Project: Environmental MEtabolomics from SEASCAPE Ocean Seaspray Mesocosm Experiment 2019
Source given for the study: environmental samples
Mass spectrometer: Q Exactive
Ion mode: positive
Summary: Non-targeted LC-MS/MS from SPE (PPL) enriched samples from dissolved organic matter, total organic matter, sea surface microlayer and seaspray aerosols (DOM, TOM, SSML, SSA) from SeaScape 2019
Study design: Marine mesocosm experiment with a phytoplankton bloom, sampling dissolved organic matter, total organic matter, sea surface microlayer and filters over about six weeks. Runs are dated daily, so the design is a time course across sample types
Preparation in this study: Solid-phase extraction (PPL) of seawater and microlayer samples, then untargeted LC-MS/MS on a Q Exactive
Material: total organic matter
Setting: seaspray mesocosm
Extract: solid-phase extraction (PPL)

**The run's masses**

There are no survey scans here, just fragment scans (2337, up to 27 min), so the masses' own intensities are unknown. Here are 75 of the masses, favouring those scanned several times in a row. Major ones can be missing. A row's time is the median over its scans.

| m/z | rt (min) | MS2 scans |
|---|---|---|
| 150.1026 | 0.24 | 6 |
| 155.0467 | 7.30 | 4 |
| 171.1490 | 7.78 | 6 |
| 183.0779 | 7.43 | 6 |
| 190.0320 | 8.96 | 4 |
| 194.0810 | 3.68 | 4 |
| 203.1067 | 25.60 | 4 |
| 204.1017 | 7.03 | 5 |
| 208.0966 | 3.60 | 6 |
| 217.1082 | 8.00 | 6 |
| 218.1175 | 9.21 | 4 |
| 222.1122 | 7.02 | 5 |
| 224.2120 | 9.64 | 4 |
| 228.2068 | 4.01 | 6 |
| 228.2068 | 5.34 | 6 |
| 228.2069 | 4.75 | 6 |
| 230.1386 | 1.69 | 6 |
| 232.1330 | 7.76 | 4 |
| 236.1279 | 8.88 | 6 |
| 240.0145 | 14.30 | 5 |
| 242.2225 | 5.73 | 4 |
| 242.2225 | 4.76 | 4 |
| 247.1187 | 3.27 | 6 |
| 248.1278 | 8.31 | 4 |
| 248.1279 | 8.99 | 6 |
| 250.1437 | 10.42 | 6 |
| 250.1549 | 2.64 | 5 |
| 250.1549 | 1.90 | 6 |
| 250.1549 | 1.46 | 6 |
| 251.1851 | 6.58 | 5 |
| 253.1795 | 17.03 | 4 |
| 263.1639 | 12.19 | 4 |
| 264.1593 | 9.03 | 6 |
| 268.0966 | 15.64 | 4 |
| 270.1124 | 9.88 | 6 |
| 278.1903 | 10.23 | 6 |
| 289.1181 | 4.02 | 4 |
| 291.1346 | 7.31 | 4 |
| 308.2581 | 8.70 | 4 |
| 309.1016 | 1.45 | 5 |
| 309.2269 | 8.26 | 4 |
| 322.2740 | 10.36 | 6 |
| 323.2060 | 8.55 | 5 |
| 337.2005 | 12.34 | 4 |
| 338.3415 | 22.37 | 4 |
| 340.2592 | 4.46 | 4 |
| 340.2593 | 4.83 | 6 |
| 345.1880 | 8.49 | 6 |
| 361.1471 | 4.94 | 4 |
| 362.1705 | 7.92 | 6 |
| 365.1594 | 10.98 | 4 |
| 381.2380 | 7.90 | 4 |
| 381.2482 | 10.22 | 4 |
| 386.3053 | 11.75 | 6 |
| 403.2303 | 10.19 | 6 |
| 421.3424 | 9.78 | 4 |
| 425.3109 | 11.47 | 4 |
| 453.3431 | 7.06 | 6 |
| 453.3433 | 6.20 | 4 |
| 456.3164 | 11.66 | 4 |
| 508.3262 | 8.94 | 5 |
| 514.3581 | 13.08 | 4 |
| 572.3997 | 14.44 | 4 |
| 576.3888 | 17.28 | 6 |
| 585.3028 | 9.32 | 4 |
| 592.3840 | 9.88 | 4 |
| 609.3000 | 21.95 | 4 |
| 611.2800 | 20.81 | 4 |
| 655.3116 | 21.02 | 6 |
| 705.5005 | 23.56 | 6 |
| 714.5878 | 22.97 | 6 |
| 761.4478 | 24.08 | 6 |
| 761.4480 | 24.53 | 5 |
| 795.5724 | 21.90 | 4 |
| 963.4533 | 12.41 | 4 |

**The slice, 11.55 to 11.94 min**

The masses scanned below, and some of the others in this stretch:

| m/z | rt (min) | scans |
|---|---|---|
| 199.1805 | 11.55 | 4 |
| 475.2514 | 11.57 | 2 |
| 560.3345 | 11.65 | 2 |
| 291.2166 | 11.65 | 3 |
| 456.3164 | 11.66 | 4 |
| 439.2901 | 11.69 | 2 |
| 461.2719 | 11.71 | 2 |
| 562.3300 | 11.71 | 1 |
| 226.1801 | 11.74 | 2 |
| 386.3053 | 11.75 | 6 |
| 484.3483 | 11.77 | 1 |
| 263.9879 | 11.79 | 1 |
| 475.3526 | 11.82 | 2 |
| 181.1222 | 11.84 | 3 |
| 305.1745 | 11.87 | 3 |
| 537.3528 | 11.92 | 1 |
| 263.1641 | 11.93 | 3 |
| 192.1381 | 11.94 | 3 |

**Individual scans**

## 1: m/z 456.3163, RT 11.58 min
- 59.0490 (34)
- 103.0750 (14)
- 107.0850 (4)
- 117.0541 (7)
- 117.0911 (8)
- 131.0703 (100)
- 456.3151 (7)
C21H46NO9+; most likely C21H42O9 as [M+NH4]+. No structure assigned. (p = 0.99).
Chance of each structure for C21H42O9 [M+NH4]+:
  CC(O)COC(C)COC(C)COC(C)COC(C)COC(C)COC(C)C(=O)O (in silico): 0.15
  CC(O)COC(C)COC(C)COC(C)COC(C)COC(C)COCCC(=O)O: 0.05
  other: 0.80
Fragment ions:
  59.0490 C3H7O+
  103.0750 C5H11O2+
  117.0541 C5H9O3+
  117.0911 C6H13O2+
  131.0703 C6H11O3+
  456.3151 precursor

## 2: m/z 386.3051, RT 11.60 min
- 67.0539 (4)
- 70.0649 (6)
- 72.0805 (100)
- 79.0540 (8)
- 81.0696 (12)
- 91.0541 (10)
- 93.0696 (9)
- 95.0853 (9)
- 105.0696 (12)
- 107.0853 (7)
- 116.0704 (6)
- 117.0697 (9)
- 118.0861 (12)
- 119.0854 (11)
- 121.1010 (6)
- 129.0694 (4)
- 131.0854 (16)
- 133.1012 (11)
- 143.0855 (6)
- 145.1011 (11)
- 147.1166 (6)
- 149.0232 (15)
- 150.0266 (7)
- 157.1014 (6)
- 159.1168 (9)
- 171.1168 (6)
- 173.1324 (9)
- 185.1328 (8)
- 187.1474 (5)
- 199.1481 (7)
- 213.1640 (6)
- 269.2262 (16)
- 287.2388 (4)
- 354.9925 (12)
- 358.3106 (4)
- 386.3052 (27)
Ion formula C25H40NO2+; adduct and structure open. (p = 0.96).
Fragment ions:
  67.0539 C5H7+
  70.0649 C4H8N+
  72.0805 C4H10N+
  79.0540 C6H7+
  81.0696 C6H9+
  91.0541 C7H7+
  93.0696 C7H9+
  95.0853 C7H11+
  105.0696 C8H9+
  107.0853 C8H11+
  116.0704 C5H10NO2+
  117.0697 C9H9+
  118.0861 C5H12NO2+
  119.0854 C9H11+
  121.1010 C9H13+
  129.0694 C10H9+
  131.0854 C10H11+
  133.1012 C10H13+
  143.0855 C11H11+
  145.1011 C11H13+
  147.1166 C11H15+
  157.1014 C12H13+
  159.1168 C12H15+
  171.1168 C13H15+
  173.1324 C13H17+
  185.1328 C14H17+
  187.1474 C14H19+ loss of C11H21NO2
  199.1481 C15H19+ loss of C10H21NO2
  213.1640 C16H21+ loss of C9H19NO2
  269.2262 C20H29+ loss of C5H11NO2
  358.3106 C24H40NO+ loss of CO
  386.3052 precursor

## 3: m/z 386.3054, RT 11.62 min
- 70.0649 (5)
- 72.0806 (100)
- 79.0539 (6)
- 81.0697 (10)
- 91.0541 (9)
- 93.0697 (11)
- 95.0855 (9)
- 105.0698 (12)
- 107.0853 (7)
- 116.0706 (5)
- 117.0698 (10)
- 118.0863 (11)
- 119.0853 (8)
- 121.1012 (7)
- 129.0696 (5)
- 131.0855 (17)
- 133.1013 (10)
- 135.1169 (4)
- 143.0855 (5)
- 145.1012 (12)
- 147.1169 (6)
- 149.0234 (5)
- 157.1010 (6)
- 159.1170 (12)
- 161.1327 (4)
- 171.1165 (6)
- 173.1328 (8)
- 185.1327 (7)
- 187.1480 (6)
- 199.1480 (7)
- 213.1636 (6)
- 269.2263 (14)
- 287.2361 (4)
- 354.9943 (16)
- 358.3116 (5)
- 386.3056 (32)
Ion formula C25H40NO2+; adduct and structure open. (p = 0.96).
Fragment ions:
  70.0649 C4H8N+
  72.0806 C4H10N+
  79.0539 C6H7+
  81.0697 C6H9+
  91.0541 C7H7+
  93.0697 C7H9+
  95.0855 C7H11+
  105.0698 C8H9+
  107.0853 C8H11+
  116.0706 C5H10NO2+
  117.0698 C9H9+
  118.0863 C5H12NO2+
  119.0853 C9H11+
  121.1012 C9H13+
  129.0696 C10H9+
  131.0855 C10H11+
  133.1013 C10H13+
  135.1169 C10H15+
  143.0855 C11H11+
  145.1012 C11H13+
  147.1169 C11H15+
  157.1010 C12H13+
  159.1170 C12H15+
  161.1327 C12H17+
  171.1165 C13H15+
  173.1328 C13H17+
  185.1327 C14H17+
  187.1480 C14H19+ loss of C11H21NO2
  199.1480 C15H19+ loss of C10H21NO2
  213.1636 C16H21+ loss of C9H19NO2
  269.2263 C20H29+ loss of C5H11NO2
  287.2361 C20H31O+ loss of C5H9NO
  386.3056 precursor

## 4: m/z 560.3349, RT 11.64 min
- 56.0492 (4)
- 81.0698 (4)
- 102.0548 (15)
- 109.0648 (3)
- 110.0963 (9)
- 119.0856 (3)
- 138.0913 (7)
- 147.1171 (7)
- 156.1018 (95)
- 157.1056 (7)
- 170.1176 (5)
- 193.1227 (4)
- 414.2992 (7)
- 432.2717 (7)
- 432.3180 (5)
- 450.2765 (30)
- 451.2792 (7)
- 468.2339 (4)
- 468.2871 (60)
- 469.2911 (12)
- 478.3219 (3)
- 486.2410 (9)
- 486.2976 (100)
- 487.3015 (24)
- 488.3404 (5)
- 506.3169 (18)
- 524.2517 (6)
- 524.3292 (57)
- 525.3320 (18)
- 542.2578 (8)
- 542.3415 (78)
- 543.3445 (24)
Small ions: 170.1176 C9H16NO2+, 156.1018 C8H14NO2+, 147.1171 C11H15+, 138.0913 C8H12NO+, 110.0963 C7H12N+, 102.0548 C4H8NO2+.

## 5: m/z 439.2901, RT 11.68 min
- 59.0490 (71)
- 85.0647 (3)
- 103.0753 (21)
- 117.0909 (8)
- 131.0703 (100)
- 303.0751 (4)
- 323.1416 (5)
Appears at about the same time as scan 1, and the two masses fit one molecule, C21H42O9, as [M+NH4]+ there and [M+H]+ here. That would make the ion C21H43O9+.
Chance of each structure for C21H42O9 [M+H]+:
  CC(O)COC(C)COC(C)COC(C)COC(C)COC(C)COC(C)C(=O)O (in silico): 0.17
  CC(O)COC(C)COC(C)COC(C)COC(C)COC(C)COCCC(=O)O: 0.08
  other: 0.75
Fragment ions:
  59.0490 C3H7O+
  103.0753 C5H11O2+
  117.0909 C6H13O2+
  131.0703 C6H11O3+

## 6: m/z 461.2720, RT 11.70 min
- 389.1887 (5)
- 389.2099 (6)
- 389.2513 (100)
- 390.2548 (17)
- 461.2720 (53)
Comes out with scan 1, and the two masses fit one molecule, C21H42O9, as [M+NH4]+ there and [M+Na]+ here. So this ion is probably C21H42NaO9+.
Chance of each structure for C21H42O9 [M+Na]+:
  CC(O)COC(C)COC(C)COC(C)COC(C)COC(C)COCCC(=O)O: 0.24
  CC(O)COC(C)COC(C)COC(C)COC(C)COC(C)COC(C)C(=O)O (in silico): 0.11
  other: 0.65
Fragment ions:
  389.2513 C18H38NaO7+ loss of C3H4O2
  461.2720 precursor

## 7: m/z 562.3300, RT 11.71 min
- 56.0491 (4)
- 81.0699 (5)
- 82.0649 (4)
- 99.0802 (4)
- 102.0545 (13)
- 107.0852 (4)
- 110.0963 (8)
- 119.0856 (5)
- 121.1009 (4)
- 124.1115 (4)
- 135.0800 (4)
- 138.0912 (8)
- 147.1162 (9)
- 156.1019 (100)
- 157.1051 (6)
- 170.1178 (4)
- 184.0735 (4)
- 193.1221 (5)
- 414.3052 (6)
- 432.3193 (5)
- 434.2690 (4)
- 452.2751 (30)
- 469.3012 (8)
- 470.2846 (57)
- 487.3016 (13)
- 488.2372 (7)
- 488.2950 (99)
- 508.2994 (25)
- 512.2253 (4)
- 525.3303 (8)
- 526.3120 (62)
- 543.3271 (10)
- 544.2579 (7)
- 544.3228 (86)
Mass differences fit 3 H2O to 508.2994. Small ions: 156.1019 C8H14NO2+, 147.1162 C11H15+, 138.0912 C8H12NO+, 119.0856 C9H11+, 110.0963 C7H12N+, 102.0545 C4H8NO2+, 81.0699 C6H9+.

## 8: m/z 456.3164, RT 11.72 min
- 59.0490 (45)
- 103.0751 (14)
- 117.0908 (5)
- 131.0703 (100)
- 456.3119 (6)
C21H46NO9+; most likely C21H42O9 as [M+NH4]+. No structure assigned. (p = 0.99).
Chance of each structure for C21H42O9 [M+NH4]+:
  CC(O)COC(C)COC(C)COC(C)COC(C)COC(C)COC(C)C(=O)O (in silico): 0.15
  CC(O)COC(C)COC(C)COC(C)COC(C)COC(C)COCCC(=O)O: 0.05
  other: 0.80
Fragment ions:
  59.0490 C3H7O+
  103.0751 C5H11O2+
  117.0908 C6H13O2+
  131.0703 C6H11O3+
  456.3119 precursor

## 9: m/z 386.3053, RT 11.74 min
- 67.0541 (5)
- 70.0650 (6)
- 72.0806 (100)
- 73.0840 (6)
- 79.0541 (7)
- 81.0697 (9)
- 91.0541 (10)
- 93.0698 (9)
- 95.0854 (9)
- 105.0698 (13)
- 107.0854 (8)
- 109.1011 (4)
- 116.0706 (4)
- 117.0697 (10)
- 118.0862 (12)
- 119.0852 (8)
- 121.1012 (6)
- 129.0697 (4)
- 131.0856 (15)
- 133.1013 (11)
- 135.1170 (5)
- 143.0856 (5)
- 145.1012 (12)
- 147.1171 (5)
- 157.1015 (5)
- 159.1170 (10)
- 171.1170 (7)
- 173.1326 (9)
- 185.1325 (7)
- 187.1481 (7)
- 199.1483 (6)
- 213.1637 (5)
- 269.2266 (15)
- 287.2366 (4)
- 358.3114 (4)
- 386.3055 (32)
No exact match. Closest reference: FA 22:5 amide of valine ([M+H]+ 430.3316), shifted by -44.0262 (-C2H4O). (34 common, 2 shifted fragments) So [M+H]+ of C25H39NO2. The formula is firmer than the structure.
Fragment ions:
  79.0541 C6H7+
  81.0697 C6H9+
  91.0541 C7H7+
  93.0698 C7H9+
  95.0854 C7H11+
  105.0698 C8H9+
  107.0854 C8H11+
  109.1011 C8H13+
  116.0706 C5H10NO2+
  117.0697 C9H9+
  118.0862 C5H12NO2+
  119.0852 C9H11+
  121.1012 C9H13+
  129.0697 C10H9+
  131.0856 C10H11+
  133.1013 C10H13+
  135.1170 C10H15+
  143.0856 C11H11+
  145.1012 C11H13+
  147.1171 C11H15+
  157.1015 C12H13+
  159.1170 C12H15+
  171.1170 C13H15+
  173.1326 C13H17+
  185.1325 C14H17+
  187.1481 C14H19+ loss of C11H21NO2
  199.1483 C15H19+ loss of C10H21NO2
  213.1637 C16H21+ loss of C9H19NO2
  269.2266 C20H29+ loss of C5H11NO2
  386.3055 precursor

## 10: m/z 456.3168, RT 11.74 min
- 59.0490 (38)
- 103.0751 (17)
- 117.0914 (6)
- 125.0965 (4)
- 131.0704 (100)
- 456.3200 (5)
C21H46NO9+; most likely C21H42O9 as [M+NH4]+. No structure assigned. (p = 0.99).
Chance of each structure for C21H42O9 [M+NH4]+:
  CC(O)COC(C)COC(C)COC(C)COC(C)COC(C)COC(C)C(=O)O (in silico): 0.15
  CC(O)COC(C)COC(C)COC(C)COC(C)COC(C)COCCC(=O)O: 0.05
  other: 0.80
Fragment ions:
  59.0490 C3H7O+
  103.0751 C5H11O2+
  117.0914 C6H13O2+
  131.0704 C6H11O3+
  456.3200 precursor

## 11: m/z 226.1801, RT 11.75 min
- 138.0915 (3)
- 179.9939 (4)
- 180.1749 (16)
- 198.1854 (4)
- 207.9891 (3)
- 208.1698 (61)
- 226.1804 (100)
Ion formula C13H24NO2+; adduct and structure open. (p = 0.99).
Fragment ions:
  138.0915 C8H12NO+ loss of C5H12O
  180.1749 C12H22N+ loss of CH2O2
  198.1854 C12H24NO+ loss of CO
  208.1698 C13H22NO+ loss of H2O
  226.1804 precursor

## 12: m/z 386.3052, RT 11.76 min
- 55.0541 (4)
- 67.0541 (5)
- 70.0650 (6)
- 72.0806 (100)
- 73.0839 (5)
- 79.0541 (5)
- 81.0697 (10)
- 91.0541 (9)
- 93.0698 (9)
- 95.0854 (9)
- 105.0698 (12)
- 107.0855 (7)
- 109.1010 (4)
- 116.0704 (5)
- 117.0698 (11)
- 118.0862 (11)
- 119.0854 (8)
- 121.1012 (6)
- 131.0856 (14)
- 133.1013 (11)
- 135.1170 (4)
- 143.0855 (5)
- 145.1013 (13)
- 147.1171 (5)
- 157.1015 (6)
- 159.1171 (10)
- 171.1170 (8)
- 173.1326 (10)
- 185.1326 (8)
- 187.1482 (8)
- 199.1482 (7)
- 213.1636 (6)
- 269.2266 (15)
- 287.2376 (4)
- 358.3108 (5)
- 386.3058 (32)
Ion formula C25H40NO2+; adduct and structure open. (p = 0.96).
Fragment ions:
  55.0541 C4H7+
  67.0541 C5H7+
  70.0650 C4H8N+
  72.0806 C4H10N+
  79.0541 C6H7+
  81.0697 C6H9+
  91.0541 C7H7+
  93.0698 C7H9+
  95.0854 C7H11+
  105.0698 C8H9+
  107.0855 C8H11+
  109.1010 C8H13+
  116.0704 C5H10NO2+
  117.0698 C9H9+
  118.0862 C5H12NO2+
  119.0854 C9H11+
  121.1012 C9H13+
  131.0856 C10H11+
  133.1013 C10H13+
  143.0855 C11H11+
  145.1013 C11H13+
  147.1171 C11H15+
  157.1015 C12H13+
  159.1171 C12H15+
  171.1170 C13H15+
  173.1326 C13H17+
  185.1326 C14H17+
  187.1482 C14H19+ loss of C11H21NO2
  199.1482 C15H19+ loss of C10H21NO2
  213.1636 C16H21+ loss of C9H19NO2
  269.2266 C20H29+ loss of C5H11NO2
  287.2376 C20H31O+ loss of C5H9NO
  358.3108 C24H40NO+ loss of CO
  386.3058 precursor

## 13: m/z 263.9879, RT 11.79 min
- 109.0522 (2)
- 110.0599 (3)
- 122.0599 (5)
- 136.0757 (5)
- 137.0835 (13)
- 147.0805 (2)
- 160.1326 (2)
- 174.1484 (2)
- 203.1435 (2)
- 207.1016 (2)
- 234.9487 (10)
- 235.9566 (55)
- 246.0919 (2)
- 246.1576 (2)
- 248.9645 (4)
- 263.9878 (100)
Mass differences fit C2H4 to 235.9566.

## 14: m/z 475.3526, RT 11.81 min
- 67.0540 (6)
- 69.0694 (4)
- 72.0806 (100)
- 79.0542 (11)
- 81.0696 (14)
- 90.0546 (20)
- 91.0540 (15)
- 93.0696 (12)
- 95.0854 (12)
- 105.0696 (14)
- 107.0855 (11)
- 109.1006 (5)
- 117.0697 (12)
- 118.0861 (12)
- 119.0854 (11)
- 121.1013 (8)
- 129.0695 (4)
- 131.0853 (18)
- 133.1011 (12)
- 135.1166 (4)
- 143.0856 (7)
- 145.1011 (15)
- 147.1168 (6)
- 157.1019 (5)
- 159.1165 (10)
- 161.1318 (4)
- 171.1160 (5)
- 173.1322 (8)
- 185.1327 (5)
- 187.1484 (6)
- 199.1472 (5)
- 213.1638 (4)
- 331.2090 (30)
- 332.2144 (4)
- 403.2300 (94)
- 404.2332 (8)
Tentative composition C28H47N2O4+. (p = 0.65).
Fragment ions:
  67.0540 C5H7+
  72.0806 C4H10N+
  79.0542 C6H7+
  81.0696 C6H9+
  90.0546 C3H8NO2+
  91.0540 C7H7+
  93.0696 C7H9+
  95.0854 C7H11+
  105.0696 C8H9+
  107.0855 C8H11+
  109.1006 C8H13+
  117.0697 C9H9+
  118.0861 C5H12NO2+
  119.0854 C9H11+
  121.1013 C9H13+
  131.0853 C10H11+
  133.1011 C10H13+
  135.1166 C10H15+
  143.0856 C11H11+
  145.1011 C11H13+
  147.1168 C11H15+
  157.1019 C12H13+
  159.1165 C12H15+
  161.1318 C12H17+
  171.1160 C13H15+
  173.1322 C13H17+
  185.1327 C14H17+
  187.1484 C14H19+
  199.1472 C15H19+

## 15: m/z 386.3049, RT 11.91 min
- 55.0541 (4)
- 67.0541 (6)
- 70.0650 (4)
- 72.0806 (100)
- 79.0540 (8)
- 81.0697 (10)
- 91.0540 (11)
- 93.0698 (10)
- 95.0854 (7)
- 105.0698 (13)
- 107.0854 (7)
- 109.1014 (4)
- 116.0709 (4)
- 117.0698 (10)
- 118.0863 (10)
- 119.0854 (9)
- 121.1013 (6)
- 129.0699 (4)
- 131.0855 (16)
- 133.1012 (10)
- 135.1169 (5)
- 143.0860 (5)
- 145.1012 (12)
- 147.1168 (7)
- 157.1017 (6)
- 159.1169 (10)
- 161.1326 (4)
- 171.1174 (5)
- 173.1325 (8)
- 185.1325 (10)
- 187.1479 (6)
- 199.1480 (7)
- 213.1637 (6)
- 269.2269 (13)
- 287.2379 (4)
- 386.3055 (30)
Ion formula C25H40NO2+; adduct and structure open. (p = 0.96).
Fragment ions:
  55.0541 C4H7+
  67.0541 C5H7+
  70.0650 C4H8N+
  72.0806 C4H10N+
  79.0540 C6H7+
  81.0697 C6H9+
  91.0540 C7H7+
  93.0698 C7H9+
  95.0854 C7H11+
  105.0698 C8H9+
  107.0854 C8H11+
  116.0709 C5H10NO2+
  117.0698 C9H9+
  118.0863 C5H12NO2+
  119.0854 C9H11+
  121.1013 C9H13+
  129.0699 C10H9+
  131.0855 C10H11+
  133.1012 C10H13+
  135.1169 C10H15+
  143.0860 C11H11+
  145.1012 C11H13+
  147.1168 C11H15+
  157.1017 C12H13+
  159.1169 C12H15+
  161.1326 C12H17+
  171.1174 C13H15+
  173.1325 C13H17+
  185.1325 C14H17+
  187.1479 C14H19+ loss of C11H21NO2
  199.1480 C15H19+ loss of C10H21NO2
  213.1637 C16H21+ loss of C9H19NO2
  269.2269 C20H29+ loss of C5H11NO2
  386.3055 precursor

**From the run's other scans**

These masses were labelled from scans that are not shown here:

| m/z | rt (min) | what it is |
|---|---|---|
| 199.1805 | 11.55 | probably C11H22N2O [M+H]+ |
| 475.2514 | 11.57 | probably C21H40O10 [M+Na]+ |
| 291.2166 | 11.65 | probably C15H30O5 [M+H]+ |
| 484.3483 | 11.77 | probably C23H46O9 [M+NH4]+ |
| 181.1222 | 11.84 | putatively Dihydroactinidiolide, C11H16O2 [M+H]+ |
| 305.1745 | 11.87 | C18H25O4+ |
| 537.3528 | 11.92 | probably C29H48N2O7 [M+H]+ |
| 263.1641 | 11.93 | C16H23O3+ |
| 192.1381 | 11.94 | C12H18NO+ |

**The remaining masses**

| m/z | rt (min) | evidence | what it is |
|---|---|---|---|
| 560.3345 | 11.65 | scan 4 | unlabelled |
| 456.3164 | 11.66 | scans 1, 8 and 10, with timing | probably [M+NH4]+ of the molecule that gives 439.2901 (C21H42O9) |
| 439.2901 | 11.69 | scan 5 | probably C21H42O9 [M+H]+ |
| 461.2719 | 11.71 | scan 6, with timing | probably [M+Na]+ of the molecule that gives 439.2901 (C21H42O9) |
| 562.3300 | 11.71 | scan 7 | unlabelled |
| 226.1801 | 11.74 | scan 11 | C13H24NO2+ |
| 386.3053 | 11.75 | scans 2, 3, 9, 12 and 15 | probably C25H39NO2 [M+H]+ |
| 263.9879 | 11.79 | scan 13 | unlabelled |
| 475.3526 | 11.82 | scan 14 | tentatively C28H47N2O4+ |

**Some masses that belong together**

- At 11.69 min, 3 masses probably come from one molecule, C21H42O9: 439.2901 [M+H]+, 461.2719 [M+Na]+ and 456.3164 [M+NH4]+.